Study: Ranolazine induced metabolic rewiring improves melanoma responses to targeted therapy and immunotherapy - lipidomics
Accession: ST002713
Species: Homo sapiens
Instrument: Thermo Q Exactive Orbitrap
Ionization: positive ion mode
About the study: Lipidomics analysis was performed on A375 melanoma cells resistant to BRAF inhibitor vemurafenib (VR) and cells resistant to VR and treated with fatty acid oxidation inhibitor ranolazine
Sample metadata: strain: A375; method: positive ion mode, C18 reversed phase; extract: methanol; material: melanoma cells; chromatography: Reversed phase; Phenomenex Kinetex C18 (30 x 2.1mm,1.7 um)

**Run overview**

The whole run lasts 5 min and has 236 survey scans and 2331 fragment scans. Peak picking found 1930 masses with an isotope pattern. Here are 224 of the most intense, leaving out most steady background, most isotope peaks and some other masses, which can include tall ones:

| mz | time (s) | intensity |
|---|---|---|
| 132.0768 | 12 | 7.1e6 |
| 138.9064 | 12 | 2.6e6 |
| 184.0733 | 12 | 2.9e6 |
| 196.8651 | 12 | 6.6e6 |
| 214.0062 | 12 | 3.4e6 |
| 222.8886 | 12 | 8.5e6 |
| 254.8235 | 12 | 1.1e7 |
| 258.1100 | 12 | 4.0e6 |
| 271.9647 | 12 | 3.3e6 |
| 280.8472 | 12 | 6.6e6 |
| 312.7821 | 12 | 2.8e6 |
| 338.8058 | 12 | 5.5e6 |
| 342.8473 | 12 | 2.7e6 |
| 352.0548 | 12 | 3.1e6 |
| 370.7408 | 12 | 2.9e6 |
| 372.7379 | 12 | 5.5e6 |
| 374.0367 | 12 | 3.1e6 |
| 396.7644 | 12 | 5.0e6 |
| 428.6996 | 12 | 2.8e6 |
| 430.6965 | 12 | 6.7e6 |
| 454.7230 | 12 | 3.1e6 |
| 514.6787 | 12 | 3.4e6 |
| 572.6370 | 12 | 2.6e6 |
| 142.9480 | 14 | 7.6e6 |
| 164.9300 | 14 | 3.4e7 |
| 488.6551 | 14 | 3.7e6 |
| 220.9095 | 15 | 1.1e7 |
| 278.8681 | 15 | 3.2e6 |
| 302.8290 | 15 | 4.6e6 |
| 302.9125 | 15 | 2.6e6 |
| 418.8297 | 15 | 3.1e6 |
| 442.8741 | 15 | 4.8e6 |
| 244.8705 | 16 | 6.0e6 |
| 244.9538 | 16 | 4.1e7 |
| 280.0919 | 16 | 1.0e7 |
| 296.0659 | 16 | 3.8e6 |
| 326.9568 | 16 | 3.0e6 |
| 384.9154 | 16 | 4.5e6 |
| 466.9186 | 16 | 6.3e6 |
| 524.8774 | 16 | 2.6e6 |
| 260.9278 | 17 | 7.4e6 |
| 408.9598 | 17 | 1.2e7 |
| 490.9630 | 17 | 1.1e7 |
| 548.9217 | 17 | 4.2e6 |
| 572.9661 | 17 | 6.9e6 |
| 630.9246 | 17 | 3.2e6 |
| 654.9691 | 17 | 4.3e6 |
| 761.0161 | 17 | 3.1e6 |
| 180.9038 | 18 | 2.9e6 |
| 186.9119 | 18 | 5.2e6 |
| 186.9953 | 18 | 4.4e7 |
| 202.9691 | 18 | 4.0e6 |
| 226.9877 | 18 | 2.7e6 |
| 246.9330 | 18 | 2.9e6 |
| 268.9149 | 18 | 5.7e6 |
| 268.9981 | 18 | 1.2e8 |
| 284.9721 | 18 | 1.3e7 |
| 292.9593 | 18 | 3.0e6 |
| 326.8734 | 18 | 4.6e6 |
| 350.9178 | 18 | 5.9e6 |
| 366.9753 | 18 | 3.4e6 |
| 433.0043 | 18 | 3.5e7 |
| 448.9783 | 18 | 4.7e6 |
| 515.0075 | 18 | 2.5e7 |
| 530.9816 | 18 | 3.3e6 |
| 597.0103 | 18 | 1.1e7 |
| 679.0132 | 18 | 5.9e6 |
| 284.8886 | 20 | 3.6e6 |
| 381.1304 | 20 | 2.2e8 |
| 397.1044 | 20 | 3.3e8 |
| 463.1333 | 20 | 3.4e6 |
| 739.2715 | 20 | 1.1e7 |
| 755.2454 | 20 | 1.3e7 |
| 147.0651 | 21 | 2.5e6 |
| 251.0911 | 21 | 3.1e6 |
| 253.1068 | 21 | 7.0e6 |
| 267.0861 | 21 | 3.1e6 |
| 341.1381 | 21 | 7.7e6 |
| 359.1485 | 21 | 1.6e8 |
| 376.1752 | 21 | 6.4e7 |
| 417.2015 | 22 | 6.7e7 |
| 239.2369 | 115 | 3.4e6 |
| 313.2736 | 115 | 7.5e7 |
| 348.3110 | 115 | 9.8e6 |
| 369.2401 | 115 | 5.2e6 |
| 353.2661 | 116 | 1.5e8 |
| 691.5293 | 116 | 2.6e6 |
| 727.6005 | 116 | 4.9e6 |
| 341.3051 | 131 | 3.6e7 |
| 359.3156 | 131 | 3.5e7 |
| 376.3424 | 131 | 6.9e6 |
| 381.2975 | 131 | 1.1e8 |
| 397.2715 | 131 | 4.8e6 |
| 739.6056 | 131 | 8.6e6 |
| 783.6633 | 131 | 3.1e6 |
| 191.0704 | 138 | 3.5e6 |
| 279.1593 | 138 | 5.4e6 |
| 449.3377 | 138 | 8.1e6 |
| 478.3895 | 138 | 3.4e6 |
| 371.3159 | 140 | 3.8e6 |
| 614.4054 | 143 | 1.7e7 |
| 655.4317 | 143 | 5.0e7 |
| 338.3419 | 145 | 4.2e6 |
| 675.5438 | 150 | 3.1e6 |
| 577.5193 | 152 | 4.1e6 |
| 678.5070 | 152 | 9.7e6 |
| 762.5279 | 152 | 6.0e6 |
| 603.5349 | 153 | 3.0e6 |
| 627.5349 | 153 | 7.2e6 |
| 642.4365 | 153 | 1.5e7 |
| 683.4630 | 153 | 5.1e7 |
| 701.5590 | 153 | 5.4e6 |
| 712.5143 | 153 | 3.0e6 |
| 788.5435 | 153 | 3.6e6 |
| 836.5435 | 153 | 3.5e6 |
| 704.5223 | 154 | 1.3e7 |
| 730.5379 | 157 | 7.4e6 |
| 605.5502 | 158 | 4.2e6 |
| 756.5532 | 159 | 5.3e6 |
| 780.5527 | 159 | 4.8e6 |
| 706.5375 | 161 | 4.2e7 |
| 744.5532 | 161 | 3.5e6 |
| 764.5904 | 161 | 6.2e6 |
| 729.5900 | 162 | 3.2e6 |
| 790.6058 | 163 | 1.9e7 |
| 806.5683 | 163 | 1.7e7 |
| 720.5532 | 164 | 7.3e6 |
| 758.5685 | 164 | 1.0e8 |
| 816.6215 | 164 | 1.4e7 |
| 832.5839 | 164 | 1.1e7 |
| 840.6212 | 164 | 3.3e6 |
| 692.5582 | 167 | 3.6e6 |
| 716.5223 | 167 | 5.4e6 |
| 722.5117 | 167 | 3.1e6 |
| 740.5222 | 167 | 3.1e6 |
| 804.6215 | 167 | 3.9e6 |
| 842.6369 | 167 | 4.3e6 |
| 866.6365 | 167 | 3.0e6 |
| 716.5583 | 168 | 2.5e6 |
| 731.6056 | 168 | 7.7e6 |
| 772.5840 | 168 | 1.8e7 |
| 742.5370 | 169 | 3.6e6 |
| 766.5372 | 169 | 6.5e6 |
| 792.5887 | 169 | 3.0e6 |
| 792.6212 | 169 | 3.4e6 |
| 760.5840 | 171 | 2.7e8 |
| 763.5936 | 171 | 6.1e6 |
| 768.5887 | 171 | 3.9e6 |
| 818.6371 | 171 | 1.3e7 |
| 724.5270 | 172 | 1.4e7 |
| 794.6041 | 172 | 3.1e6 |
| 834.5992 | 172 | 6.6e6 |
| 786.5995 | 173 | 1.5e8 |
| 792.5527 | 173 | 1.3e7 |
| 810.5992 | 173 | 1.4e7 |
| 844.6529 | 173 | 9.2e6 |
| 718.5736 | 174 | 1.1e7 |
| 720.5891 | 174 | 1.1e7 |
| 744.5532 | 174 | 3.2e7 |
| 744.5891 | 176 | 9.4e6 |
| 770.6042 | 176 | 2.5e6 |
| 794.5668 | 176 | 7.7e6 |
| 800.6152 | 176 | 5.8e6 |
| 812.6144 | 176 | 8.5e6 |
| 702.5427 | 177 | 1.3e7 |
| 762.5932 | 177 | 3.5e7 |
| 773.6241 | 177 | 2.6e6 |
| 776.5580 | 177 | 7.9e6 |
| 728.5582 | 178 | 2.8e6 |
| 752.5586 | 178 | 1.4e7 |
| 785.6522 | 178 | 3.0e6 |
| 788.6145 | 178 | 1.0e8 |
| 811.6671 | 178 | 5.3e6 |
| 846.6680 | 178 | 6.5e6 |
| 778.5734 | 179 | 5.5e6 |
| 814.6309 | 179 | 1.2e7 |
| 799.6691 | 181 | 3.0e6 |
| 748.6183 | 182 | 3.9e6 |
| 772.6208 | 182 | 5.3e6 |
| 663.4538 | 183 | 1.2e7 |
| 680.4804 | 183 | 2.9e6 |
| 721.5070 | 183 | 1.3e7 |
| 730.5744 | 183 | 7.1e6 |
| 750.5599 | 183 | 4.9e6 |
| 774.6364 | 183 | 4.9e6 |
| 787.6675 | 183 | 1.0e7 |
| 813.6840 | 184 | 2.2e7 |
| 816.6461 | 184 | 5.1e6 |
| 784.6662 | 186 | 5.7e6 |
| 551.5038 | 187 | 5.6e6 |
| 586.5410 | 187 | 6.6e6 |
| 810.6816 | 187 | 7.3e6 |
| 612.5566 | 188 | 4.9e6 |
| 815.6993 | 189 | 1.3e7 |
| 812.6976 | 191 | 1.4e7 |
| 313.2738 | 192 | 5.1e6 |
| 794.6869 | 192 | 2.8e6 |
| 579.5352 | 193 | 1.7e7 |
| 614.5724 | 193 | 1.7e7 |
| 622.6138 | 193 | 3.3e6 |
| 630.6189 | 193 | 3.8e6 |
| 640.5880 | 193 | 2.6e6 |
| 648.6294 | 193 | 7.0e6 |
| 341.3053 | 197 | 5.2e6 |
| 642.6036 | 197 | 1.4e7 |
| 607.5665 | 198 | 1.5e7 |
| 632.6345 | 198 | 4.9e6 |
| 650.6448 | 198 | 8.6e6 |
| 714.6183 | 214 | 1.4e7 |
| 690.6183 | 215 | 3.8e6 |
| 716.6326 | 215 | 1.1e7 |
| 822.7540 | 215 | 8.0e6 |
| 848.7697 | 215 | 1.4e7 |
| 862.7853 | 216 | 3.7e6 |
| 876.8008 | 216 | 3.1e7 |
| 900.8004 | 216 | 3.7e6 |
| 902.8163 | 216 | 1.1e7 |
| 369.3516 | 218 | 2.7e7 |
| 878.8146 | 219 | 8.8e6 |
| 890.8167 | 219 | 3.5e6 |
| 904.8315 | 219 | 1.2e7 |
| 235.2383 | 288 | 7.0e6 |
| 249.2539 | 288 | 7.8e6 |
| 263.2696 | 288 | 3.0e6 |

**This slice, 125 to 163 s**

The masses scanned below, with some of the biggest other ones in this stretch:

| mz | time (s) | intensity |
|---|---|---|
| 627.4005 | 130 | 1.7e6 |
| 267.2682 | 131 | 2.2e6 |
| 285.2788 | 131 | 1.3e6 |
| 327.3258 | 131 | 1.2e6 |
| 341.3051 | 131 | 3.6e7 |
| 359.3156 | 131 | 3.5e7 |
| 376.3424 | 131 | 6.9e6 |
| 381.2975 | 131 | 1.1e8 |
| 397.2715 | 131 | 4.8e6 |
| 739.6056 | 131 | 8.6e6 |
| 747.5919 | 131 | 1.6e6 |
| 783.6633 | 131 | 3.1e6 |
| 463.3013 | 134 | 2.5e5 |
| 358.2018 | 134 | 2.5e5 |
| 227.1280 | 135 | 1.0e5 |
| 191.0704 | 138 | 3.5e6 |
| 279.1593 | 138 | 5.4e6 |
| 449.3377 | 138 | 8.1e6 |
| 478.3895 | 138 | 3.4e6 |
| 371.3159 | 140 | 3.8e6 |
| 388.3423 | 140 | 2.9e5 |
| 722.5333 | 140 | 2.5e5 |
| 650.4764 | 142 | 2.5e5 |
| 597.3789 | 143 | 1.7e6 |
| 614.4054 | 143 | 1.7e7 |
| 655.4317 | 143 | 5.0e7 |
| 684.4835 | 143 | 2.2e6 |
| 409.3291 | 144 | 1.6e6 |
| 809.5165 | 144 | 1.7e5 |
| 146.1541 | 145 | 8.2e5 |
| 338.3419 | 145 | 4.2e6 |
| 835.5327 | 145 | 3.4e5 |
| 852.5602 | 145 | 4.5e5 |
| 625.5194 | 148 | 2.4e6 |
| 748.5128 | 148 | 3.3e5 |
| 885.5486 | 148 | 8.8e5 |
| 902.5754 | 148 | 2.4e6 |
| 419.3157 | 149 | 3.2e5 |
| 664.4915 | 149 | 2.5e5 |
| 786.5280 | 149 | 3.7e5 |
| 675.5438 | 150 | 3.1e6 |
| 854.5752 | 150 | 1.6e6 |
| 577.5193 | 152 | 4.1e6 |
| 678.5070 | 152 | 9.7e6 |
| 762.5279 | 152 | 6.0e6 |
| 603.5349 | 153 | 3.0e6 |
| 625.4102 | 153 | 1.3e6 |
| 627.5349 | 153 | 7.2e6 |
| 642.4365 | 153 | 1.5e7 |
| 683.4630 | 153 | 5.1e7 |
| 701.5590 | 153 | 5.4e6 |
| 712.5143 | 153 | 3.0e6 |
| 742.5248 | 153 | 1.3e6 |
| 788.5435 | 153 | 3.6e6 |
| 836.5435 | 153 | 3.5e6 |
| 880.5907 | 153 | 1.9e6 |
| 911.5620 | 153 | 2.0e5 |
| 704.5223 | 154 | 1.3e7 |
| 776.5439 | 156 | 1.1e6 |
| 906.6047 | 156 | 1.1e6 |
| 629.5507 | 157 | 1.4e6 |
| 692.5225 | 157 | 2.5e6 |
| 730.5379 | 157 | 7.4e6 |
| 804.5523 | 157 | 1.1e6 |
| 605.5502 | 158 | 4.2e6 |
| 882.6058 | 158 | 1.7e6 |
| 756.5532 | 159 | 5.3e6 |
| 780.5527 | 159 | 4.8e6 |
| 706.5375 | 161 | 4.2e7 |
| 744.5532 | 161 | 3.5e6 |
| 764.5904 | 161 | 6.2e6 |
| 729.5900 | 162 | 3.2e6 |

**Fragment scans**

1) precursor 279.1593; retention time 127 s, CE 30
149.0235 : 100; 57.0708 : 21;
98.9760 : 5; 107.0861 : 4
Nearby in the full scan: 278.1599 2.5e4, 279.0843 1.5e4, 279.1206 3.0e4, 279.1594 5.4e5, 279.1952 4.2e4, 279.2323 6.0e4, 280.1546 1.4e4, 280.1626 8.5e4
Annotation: Tentatively MEHP, CCCCC(CC)COC(=O)c1ccccc1C(=O)O (C16H22O4, [M+H]+). Estimated probability 0.54. Likely class: Benzene and substituted derivatives.
Chance of each structure for C16H22O4 [M+H]+: MEHP, CCCCC(CC)COC(=O)c1ccccc1C(=O)O: 0.54; Dibutyl phthalate, CCCCOC(=O)c1ccccc1C(=O)OCCCC: 0.08; Octyl hydrogen phthalate, CCCCCCCCOC(=O)c1ccccc1C(=O)O: 0.06; Diisobutyl phthalate, CC(C)COC(=O)c1ccccc1C(=O)OCC(C)C: 0.04; none of these: 0.28
Peak formulas, by exact mass: 149.0235: C8H5O3+ (loss of C8H18O); 107.0861: C8H11+ (loss of C8H12O4); 57.0708: C4H9+

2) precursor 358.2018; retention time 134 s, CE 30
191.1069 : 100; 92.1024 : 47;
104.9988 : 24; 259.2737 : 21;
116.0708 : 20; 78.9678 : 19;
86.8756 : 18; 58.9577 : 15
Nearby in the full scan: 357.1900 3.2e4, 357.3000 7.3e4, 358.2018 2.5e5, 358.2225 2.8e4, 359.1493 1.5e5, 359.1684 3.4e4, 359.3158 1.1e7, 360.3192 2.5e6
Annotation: Ion formula probably C21H28NO4+. Some main peaks are unassigned, so the spectrum may be mixed.

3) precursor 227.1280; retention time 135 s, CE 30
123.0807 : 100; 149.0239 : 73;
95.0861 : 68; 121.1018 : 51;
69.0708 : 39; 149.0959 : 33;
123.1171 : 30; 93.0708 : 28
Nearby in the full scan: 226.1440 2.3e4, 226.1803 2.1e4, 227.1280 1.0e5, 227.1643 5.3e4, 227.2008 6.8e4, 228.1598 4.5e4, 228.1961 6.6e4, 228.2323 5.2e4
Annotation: C12H19O4+; most likely C12H18O4 as [M+H]+. No structure assigned. Estimated probability 0.76. The spectrum may be mixed.
Chance of each structure for C12H18O4 [M+H]+: [(2E,6E)-8-acetyloxyocta-2,6-dienyl] acetate, CC(=O)OCC=CCCC=CCOC(C)=O: 0.30; bis(prop-2-enyl) hexanedioate, C=CCOC(=O)CCCCC(=O)OCC=C: 0.04; none of these: 0.66
Peak formulas, by exact mass: 123.1171: C9H15+ (loss of C3H4O4); 123.0807: C8H11O+ (loss of C4H8O3); 121.1018: C9H13+ (loss of C3H6O4); 95.0861: C7H11+ (loss of C5H8O4); 93.0708: C7H9+ (loss of C5H10O4); 69.0708: C5H9+ (loss of C7H10O4)

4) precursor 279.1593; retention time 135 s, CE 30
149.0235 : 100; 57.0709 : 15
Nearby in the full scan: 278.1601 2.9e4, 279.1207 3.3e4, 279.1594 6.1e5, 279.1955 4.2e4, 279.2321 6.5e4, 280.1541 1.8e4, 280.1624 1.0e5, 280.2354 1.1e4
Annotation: Tentatively Dibutyl phthalate, CCCCOC(=O)c1ccccc1C(=O)OCCCC or a related isomer (C16H22O4, [M+H]+). Estimated probability 0.55. Likely class: Benzene and substituted derivatives.
Peak formulas, by exact mass: 149.0235: C8H5O3+ (loss of C8H18O); 57.0709: C4H9+

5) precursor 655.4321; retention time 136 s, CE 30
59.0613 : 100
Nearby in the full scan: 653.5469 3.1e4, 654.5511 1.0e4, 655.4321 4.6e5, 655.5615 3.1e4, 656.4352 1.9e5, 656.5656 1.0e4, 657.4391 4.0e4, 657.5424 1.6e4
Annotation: Ion formula probably C34H65NaO8P+. This ion alone may not settle the call. Some main peaks are unassigned, so the spectrum may be mixed.

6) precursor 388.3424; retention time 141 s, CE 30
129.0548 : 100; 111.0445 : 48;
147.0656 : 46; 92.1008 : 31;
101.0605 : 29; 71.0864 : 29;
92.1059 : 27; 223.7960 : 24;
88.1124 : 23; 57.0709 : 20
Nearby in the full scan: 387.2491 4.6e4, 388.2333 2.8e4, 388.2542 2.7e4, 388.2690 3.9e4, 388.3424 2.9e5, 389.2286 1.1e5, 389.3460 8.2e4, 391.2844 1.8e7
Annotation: Composition C22H46NO4+; not identified further. Estimated probability 1.00. Likely class: Fatty Acyls.
Peak formulas, by exact mass: 147.0656: C6H11O4+; 129.0548: C6H9O3+; 111.0445: C6H7O2+; 101.0605: C5H9O2+; 71.0864: C5H11+; 57.0709: C4H9+

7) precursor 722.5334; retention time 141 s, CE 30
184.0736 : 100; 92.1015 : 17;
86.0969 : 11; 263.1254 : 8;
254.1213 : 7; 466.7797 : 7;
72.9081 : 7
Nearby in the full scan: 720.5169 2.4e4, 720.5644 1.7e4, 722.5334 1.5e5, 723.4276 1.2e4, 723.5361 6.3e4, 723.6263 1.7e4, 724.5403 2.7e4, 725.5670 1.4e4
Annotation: C38H77NO9P+; most likely C38H76NO9P as [M+H]+. No structure assigned. Estimated probability 0.95. Likely class: Glycerophospholipids.
Peak formulas, by exact mass: 184.0736: C5H15NO4P+; 86.0969: C5H12N+

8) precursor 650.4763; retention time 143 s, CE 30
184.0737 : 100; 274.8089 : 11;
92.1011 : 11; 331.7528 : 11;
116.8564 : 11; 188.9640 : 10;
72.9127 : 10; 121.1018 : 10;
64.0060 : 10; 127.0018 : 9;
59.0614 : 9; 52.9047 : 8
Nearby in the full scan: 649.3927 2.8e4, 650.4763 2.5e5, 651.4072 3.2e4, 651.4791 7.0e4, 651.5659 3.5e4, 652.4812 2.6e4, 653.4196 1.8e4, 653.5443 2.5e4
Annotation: Lipid: PC 26:0 (C34H68NO8P, [M+H]+).
Peak formulas, by exact mass: 184.0737: C5H15NO4P+; 121.1018: C9H13+

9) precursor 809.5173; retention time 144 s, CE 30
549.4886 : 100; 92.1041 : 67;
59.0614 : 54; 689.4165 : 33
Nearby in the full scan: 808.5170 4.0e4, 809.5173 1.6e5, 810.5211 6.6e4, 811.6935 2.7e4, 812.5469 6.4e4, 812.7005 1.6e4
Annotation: C41H78O13P+; most likely C41H77O13P as [M+H]+. No structure assigned.

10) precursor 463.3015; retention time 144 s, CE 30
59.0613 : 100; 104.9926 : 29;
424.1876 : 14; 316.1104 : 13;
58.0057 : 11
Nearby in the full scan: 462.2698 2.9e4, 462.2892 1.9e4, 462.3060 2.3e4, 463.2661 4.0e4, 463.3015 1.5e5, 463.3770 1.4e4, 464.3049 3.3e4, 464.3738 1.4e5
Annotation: By mass alone: 59.0613 C2H7N2+. Formula candidates: C22H43N2O8+, score 0.08.

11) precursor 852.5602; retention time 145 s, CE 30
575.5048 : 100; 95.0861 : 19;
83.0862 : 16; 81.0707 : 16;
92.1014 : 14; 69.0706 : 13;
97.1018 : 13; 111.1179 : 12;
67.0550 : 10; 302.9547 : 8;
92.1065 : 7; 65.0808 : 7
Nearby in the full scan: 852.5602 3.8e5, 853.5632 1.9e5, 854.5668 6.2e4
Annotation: Lipid: PI 34:2 (C43H79O13P, [M+NH4]+). Only the total of carbons and double bonds is known.
Peak formulas, by exact mass: 575.5048: C37H67O4+; 111.1179: C8H15+; 97.1018: C7H13+; 95.0861: C7H11+; 83.0862: C6H11+; 81.0707: C6H9+; 69.0706: C5H9+; 67.0550: C5H7+

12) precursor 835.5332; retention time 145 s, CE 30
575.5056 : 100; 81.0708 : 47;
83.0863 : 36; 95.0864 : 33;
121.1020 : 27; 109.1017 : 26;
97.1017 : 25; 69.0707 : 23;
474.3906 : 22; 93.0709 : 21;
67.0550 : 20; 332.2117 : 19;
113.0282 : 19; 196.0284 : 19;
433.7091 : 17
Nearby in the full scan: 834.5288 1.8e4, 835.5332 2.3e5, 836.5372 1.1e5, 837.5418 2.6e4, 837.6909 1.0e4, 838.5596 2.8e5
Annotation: C43H80O13P+; most likely C43H79O13P as [M+H]+. No structure assigned. Estimated probability 0.93. Likely class: Glycerophospholipids.
Peak formulas, by exact mass: 575.5056: C37H67O4+; 121.1020: C9H13+; 109.1017: C8H13+; 97.1017: C7H13+; 95.0864: C7H11+; 93.0709: C7H9+; 83.0863: C6H11+; 81.0708: C6H9+; 69.0707: C5H9+; 67.0550: C5H7+

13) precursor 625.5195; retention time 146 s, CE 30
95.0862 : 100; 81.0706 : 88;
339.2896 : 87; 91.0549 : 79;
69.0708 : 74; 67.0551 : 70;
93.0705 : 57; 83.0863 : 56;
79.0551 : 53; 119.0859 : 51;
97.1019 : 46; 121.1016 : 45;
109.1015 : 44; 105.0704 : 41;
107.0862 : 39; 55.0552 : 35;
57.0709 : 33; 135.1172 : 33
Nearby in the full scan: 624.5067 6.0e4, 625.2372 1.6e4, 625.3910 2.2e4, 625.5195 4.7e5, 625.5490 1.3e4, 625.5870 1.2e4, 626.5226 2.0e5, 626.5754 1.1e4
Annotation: C41H69O4+; most likely C41H70O5 as [M+H-H2O]+. No structure assigned. Estimated probability 0.91. Likely class: Glycerolipids.
Peak formulas, by exact mass: 135.1172: C10H15+; 121.1016: C9H13+; 119.0859: C9H11+; 109.1015: C8H13+; 107.0862: C8H11+; 105.0704: C8H9+; 97.1019: C7H13+; 95.0862: C7H11+; 93.0705: C7H9+; 91.0549: C7H7+; 83.0863: C6H11+; 81.0706: C6H9+; 79.0551: C6H7+; 69.0708: C5H9+; 67.0551: C5H7+; 57.0709: C4H9+; 55.0552: C4H7+

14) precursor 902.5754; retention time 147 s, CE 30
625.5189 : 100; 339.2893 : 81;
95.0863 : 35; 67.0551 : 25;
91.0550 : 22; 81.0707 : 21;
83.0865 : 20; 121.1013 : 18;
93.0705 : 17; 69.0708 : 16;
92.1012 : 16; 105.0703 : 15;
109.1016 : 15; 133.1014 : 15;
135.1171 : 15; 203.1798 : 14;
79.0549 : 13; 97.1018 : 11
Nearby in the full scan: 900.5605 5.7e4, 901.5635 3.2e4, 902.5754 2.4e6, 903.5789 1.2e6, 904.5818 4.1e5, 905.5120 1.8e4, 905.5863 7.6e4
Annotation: PI 38:5, C47H81O13P, [M+NH4]+; phosphatidylinositol by its class-specific fragments.
Peak formulas, by exact mass: 625.5189: C34H74O7P+; 203.1798: C15H23+; 135.1171: C10H15+; 133.1014: C10H13+; 121.1013: C9H13+; 109.1016: C8H13+; 105.0703: C8H9+; 97.1018: C7H13+; 95.0863: C7H11+; 93.0705: C7H9+; 91.0550: C7H7+; 83.0865: C6H11+; 81.0707: C6H9+; 79.0549: C6H7+; 69.0708: C5H9+; 67.0551: C5H7+

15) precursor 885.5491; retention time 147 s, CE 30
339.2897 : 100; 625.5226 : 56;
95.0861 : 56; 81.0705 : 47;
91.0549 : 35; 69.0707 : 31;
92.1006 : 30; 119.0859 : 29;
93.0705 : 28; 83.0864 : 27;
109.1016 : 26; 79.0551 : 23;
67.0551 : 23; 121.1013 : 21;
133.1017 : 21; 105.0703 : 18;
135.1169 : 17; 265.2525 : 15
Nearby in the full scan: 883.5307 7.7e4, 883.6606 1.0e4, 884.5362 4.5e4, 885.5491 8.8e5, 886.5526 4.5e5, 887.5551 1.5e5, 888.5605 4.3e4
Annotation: Comes out with scan 14, and together they fit one molecule, C47H81O13P, as [M+NH4]+ there and [M+H]+ here. The ion is then C47H82O13P+.
Peak formulas, by exact mass: 339.2897: C21H39O3+; 135.1169: C10H15+; 133.1017: C10H13+; 121.1013: C9H13+; 119.0859: C9H11+; 109.1016: C8H13+; 105.0703: C8H9+; 95.0861: C7H11+; 93.0705: C7H9+; 91.0549: C7H7+; 83.0864: C6H11+; 81.0705: C6H9+; 79.0551: C6H7+; 69.0707: C5H9+; 67.0551: C5H7+

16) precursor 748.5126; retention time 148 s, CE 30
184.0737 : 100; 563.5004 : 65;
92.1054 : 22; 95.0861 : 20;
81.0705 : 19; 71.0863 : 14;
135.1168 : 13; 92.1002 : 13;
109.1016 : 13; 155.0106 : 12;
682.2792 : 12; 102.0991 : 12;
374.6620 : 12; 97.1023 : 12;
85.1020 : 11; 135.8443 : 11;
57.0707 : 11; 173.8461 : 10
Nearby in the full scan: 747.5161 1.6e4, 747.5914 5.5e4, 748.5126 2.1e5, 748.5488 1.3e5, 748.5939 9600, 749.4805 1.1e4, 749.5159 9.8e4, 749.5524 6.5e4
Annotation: C39H75NO10P+; most likely C39H74NO10P as [M+H]+. No structure assigned. Estimated probability 1.00. Likely class: Glycerophospholipids.
Peak formulas, by exact mass: 184.0737: C5H15NO4P+; 155.0106: C3H8O5P+; 135.1168: C10H15+; 109.1016: C8H13+; 97.1023: C7H13+; 95.0861: C7H11+; 85.1020: C6H13+; 81.0705: C6H9+; 71.0863: C5H11+; 57.0707: C4H9+

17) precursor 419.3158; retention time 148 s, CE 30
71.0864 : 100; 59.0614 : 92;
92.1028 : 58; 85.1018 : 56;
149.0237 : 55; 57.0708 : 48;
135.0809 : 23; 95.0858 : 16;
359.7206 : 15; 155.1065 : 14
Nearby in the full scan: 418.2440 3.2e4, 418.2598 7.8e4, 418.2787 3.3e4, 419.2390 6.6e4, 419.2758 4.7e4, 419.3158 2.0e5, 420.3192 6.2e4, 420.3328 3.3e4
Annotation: C26H43O4+; most likely C26H42O4 as [M+H]+. No structure assigned. Estimated probability 0.93. Likely class: Benzene and substituted derivatives.
Peak formulas, by exact mass: 149.0237: C8H5O3+; 135.0809: C9H11O+; 95.0858: C7H11+; 85.1018: C6H13+; 71.0864: C5H11+; 57.0708: C4H9+

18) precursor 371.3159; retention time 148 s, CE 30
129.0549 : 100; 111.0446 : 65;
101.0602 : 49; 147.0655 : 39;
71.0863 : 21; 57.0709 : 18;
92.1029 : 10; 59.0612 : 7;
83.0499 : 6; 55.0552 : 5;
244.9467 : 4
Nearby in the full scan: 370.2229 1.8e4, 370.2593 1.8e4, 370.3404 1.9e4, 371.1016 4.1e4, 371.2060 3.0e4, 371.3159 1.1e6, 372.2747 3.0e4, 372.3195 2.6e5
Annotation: Putatively Di(2-ethylhexyl) adipate (C22H42O4, [M+H]+): CCCCC(CC)COC(=O)CCCCC(=O)OCC(CC)CCCC. Class: Fatty Acyls.
Peak formulas, by exact mass: 147.0655: C6H11O4+; 129.0549: C6H9O3+; 111.0446: C6H7O2+; 101.0602: C5H9O2+; 83.0499: C5H7O+; 71.0863: C5H11+; 57.0709: C4H9+ (piece *CCCC); 55.0552: C4H7+

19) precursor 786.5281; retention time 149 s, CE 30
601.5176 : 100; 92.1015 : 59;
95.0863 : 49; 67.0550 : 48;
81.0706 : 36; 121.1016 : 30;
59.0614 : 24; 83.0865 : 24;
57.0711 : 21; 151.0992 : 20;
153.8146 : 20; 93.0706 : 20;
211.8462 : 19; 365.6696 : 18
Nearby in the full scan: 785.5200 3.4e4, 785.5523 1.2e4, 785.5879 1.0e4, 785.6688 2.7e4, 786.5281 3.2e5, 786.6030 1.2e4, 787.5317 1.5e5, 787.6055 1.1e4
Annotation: Composition C42H77NO10P+; not identified further. Estimated probability 1.00. Likely class: Glycerophospholipids.
Peak formulas, by exact mass: 151.0992: C9H13NO+•; 121.1016: C9H13+; 95.0863: C7H11+; 93.0706: C7H9+; 83.0865: C6H11+; 81.0706: C6H9+; 67.0550: C5H7+; 57.0711: C4H9+

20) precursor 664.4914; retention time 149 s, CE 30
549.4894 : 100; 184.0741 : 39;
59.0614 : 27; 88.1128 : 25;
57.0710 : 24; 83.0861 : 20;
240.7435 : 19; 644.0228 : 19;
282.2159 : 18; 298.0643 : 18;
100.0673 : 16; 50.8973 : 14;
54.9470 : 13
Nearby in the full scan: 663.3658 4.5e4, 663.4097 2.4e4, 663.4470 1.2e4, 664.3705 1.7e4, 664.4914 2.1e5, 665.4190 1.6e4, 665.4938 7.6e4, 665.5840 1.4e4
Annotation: Ion formula probably C35H71NO8P+. Estimated probability 0.88. Likely class: Glycerophospholipids.
Peak formulas, by exact mass: 184.0741: C5H15NO4P+; 83.0861: C6H11+; 57.0710: C4H9+

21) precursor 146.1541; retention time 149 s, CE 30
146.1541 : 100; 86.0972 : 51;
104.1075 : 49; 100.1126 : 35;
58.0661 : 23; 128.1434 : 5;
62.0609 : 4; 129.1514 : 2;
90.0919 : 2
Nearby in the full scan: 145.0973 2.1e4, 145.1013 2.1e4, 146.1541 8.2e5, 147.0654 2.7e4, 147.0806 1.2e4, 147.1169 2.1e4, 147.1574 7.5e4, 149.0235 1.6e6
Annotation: C8H20NO+; most likely C8H19NO as [M+H]+. No structure assigned. Estimated probability 0.90. Likely class: Organonitrogen compounds.
Chance of each structure for C8H19NO [M+H]+: N-ethyl-N-propylpropan-1-amine oxide, CCC[N+]([O-])(CC)CCC: 0.31; CCCC[N+](C)([O-])CCC (in silico): 0.06; none of these: 0.63
Peak formulas, by exact mass: 146.1541: precursor; 128.1434: C8H18N+ (loss of H2O); 104.1075: C5H14NO+ (loss of C3H6); 100.1126: C6H14N+ (loss of C2H6O); 90.0919: C4H12NO+ (loss of C4H8); 86.0972: C5H12N+ (loss of C3H8O); 62.0609: C2H8NO+ (loss of C6H12); 58.0661: C3H8N+ (loss of C5H12O)

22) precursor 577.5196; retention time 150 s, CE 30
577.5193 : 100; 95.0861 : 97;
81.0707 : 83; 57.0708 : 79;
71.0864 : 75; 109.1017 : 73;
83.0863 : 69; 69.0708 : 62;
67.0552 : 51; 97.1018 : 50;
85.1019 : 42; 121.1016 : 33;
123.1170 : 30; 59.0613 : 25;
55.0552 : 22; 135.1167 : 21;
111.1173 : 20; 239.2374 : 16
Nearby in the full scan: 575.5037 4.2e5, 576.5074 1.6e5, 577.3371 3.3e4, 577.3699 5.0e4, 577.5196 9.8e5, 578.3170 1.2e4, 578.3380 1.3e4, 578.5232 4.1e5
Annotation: Composition C37H69O4+; not identified further. Estimated probability 1.00. Likely class: Glycerolipids.
Peak formulas, by exact mass: 577.5193: precursor; 239.2374: C16H31O+; 135.1167: C10H15+; 123.1170: C9H15+; 121.1016: C9H13+; 111.1173: C8H15+; 109.1017: C8H13+; 97.1018: C7H13+; 95.0861: C7H11+; 85.1019: C6H13+; 83.0863: C6H11+; 81.0707: C6H9+; 71.0864: C5H11+; 69.0708: C5H9+; 67.0552: C5H7+; 57.0708: C4H9+; 55.0552: C4H7+

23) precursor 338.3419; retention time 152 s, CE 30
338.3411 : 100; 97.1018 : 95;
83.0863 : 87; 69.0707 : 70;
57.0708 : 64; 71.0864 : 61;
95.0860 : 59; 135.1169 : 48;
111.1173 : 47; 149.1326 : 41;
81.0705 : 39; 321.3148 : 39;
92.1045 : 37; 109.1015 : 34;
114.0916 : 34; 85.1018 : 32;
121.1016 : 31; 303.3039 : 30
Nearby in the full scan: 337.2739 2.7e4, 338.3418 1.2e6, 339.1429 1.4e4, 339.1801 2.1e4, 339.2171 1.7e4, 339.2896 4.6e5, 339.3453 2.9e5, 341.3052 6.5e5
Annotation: Lipid FA 22:1 amide (C22H43NO, [M+H]+), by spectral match. Belongs to fatty acid amide.
Peak formulas, by exact mass: 338.3411: precursor; 149.1326: C11H17+; 135.1169: C10H15+; 121.1016: C9H13+; 114.0916: C6H12NO+; 111.1173: C8H15+; 109.1015: C8H13+; 97.1018: C7H13+; 95.0860: C7H11+; 85.1018: C6H13+; 83.0863: C6H11+; 81.0705: C6H9+; 71.0864: C5H11+; 69.0707: C5H9+; 57.0708: C4H9+

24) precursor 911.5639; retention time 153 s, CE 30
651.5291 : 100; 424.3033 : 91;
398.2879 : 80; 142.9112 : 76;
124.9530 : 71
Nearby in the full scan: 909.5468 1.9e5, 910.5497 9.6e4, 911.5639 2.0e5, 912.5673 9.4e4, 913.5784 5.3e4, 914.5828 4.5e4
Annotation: Tentatively the lipid PI 40:6 (C49H83O13P, [M+H]+). Some main peaks are unassigned, so the spectrum may be mixed.

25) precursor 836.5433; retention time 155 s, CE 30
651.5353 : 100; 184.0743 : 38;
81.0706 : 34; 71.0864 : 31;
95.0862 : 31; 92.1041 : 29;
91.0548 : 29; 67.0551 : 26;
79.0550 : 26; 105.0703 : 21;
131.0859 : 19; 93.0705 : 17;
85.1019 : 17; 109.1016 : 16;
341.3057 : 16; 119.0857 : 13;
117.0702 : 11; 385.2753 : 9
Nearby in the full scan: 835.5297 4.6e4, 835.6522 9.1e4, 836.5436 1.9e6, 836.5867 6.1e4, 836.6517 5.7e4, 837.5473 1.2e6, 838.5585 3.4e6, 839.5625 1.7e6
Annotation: Lipid: PS 40:6 (C46H78NO10P, [M+H]+). Sum composition; the individual chains are not resolved.
Peak formulas, by exact mass: 341.3057: C21H41O3+; 131.0859: C10H11+; 119.0857: C9H11+; 117.0702: C9H9+; 109.1016: C8H13+; 105.0703: C8H9+; 95.0862: C7H11+; 93.0705: C7H9+; 91.0548: C7H7+; 85.1019: C6H13+; 81.0706: C6H9+; 79.0550: C6H7+; 71.0864: C5H11+; 67.0551: C5H7+

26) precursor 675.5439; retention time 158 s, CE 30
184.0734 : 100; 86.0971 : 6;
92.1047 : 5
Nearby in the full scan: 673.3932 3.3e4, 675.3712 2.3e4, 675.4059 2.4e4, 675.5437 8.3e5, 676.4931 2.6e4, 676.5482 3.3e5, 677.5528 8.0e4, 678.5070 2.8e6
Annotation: [M+H]+ of SM 32:1;O2, C37H75N2O6P (rule-based lipid annotation).
Peak formulas, by exact mass: 184.0734: C5H15NO4P+; 86.0971: C5H12N+

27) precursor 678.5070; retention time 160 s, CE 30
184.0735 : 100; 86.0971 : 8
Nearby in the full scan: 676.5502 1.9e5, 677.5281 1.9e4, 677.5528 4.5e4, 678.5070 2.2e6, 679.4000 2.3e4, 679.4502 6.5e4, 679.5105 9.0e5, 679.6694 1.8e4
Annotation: PC 28:0, C36H72NO8P, [M+H]+; phosphatidylcholine by its class-specific fragments. Only the total of carbons and double bonds is known.
Peak formulas, by exact mass: 184.0735: C5H15NO4P+; 86.0971: C5H12N+

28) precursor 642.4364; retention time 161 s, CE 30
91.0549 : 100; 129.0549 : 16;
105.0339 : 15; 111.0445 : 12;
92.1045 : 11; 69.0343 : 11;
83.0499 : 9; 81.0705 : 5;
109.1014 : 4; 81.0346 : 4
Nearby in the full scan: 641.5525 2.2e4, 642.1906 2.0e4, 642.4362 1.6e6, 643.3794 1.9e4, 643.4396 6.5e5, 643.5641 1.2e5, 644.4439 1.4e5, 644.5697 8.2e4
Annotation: C38H60NO7+; most likely C38H56O7 as [M+NH4]+. No structure assigned. Estimated probability 0.91.
Peak formulas, by exact mass: 129.0549: C6H9O3+; 111.0445: C6H7O2+; 109.1014: C8H13+; 105.0339: C7H5O+; 91.0549: C7H7+; 83.0499: C5H7O+; 81.0705: C6H9+; 81.0346: C5H5O+; 69.0343: C4H5O+

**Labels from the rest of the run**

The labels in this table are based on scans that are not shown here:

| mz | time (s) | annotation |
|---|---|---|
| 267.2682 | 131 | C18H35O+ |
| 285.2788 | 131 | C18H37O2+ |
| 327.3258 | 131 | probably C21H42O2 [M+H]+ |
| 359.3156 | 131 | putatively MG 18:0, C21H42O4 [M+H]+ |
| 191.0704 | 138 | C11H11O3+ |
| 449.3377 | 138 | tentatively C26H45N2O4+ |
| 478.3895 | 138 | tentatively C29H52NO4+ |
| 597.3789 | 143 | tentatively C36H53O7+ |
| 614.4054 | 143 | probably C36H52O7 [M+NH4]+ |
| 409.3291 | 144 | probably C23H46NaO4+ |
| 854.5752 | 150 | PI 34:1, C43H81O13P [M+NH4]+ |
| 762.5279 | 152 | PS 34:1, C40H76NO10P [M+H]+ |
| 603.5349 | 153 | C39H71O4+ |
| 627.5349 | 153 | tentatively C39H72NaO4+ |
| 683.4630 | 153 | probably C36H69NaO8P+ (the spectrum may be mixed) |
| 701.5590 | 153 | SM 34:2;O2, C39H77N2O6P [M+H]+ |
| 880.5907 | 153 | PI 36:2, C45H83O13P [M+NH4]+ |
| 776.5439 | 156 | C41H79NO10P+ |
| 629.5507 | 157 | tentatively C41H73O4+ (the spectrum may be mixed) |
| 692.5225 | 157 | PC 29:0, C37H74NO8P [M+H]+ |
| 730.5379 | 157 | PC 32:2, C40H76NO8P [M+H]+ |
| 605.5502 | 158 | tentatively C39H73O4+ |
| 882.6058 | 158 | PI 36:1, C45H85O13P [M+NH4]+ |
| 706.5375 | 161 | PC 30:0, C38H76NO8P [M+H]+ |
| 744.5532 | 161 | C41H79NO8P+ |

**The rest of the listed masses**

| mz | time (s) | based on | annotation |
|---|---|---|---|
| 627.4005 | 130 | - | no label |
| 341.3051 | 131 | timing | probably [M+H-H2O]+ of the molecule that gives 359.3156 (putatively MG 18:0) |
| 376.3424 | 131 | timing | probably [M+NH4]+ of the molecule that gives 359.3156 (putatively MG 18:0) |
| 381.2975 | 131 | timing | probably [M+Na]+ of the molecule that gives 359.3156 (putatively MG 18:0) |
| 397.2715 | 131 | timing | probably [M+K]+ of the molecule that gives 359.3156 (putatively MG 18:0) |
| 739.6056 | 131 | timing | probably [2M+Na]+ of the molecule that gives 359.3156 (putatively MG 18:0) |
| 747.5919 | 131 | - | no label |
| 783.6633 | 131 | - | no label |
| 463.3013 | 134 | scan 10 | no label |
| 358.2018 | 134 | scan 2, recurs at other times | tentatively C21H28NO4+ (the spectrum may be mixed) (perhaps background, or a peak's tail) |
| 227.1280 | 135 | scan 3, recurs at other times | probably C12H18O4 [M+H]+ (the spectrum may be mixed) (perhaps background, or a peak's tail) |
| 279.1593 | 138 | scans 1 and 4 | tentatively MEHP, C16H22O4 [M+H]+, usually a lab contaminant |
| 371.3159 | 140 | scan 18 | putatively Di(2-ethylhexyl) adipate, C22H42O4 [M+H]+, usually a lab contaminant |
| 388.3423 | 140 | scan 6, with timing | probably [M+NH4]+ of the molecule that gives 371.3159 (putatively Di(2-ethylhexyl) adipate), usually a lab contaminant |
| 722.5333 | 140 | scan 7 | probably C38H76NO9P [M+H]+ |
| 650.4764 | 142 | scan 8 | PC 26:0, C34H68NO8P [M+H]+ |
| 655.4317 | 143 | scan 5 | tentatively C34H65NaO8P+ (the spectrum may be mixed) |
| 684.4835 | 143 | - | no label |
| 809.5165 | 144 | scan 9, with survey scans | probably an isotope peak of 808.5127, and not the ion that its scan alone suggests |
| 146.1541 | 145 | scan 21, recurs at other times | probably C8H19NO [M+H]+ (perhaps background, or a peak's tail) |
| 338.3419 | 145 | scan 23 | putatively FA 22:1 amide, C22H43NO [M+H]+, usually a lab contaminant |
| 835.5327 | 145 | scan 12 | probably C43H79O13P [M+H]+ |
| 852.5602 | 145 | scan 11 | PI 34:2, C43H79O13P [M+NH4]+ |
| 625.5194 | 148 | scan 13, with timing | C41H69O4+, probably an in-source fragment of the molecule that gives 902.5754 (PI 38:5) |
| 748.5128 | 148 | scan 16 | probably C39H74NO10P [M+H]+ |
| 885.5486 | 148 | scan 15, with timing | probably [M+H]+ of the molecule that gives 902.5754 (PI 38:5) |
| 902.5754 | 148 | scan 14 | PI 38:5, C47H81O13P [M+NH4]+ |
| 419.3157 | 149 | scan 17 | probably C26H42O4 [M+H]+ |
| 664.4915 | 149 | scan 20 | tentatively C35H71NO8P+ |
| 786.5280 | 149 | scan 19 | C42H77NO10P+ |
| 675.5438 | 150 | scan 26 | SM 32:1;O2, C37H75N2O6P [M+H]+ |
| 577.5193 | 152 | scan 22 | C37H69O4+ |
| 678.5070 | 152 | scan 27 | PC 28:0, C36H72NO8P [M+H]+ |
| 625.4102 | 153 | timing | probably [M+H]+ of the molecule that gives 642.4365 (C38H56O7) |
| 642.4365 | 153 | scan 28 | probably C38H56O7 [M+NH4]+ |
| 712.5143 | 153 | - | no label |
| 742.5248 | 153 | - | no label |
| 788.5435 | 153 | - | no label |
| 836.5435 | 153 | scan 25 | PS 40:6, C46H78NO10P [M+H]+ |
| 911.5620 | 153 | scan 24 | tentatively PI 40:6, C49H83O13P [M+H]+ (the spectrum may be mixed) |
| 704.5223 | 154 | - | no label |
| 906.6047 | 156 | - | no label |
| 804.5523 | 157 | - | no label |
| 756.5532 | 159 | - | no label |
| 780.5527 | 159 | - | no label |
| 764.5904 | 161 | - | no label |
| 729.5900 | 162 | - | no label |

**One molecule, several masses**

- At 131 s, 6 masses probably come from one molecule, putatively MG 18:0 (C21H42O4): 359.3156 [M+H]+, 381.2975 [M+Na]+, 376.3424 [M+NH4]+, 397.2715 [M+K]+, 341.3051 [M+H-H2O]+ and 739.6056 [2M+Na]+.
- At 140 s, 2 masses probably come from one molecule, putatively Di(2-ethylhexyl) adipate (C22H42O4), usually a lab contaminant: 371.3159 [M+H]+ and 388.3423 [M+NH4]+.
- At 148 s, 3 masses probably come from one molecule, PI 38:5 (C47H81O13P): 902.5754 [M+NH4]+, 885.5486 [M+H]+ and 625.5194 fragment.
- At 153 s, 2 masses probably come from one molecule, C38H56O7: 642.4365 [M+NH4]+ and 625.4102 [M+H]+.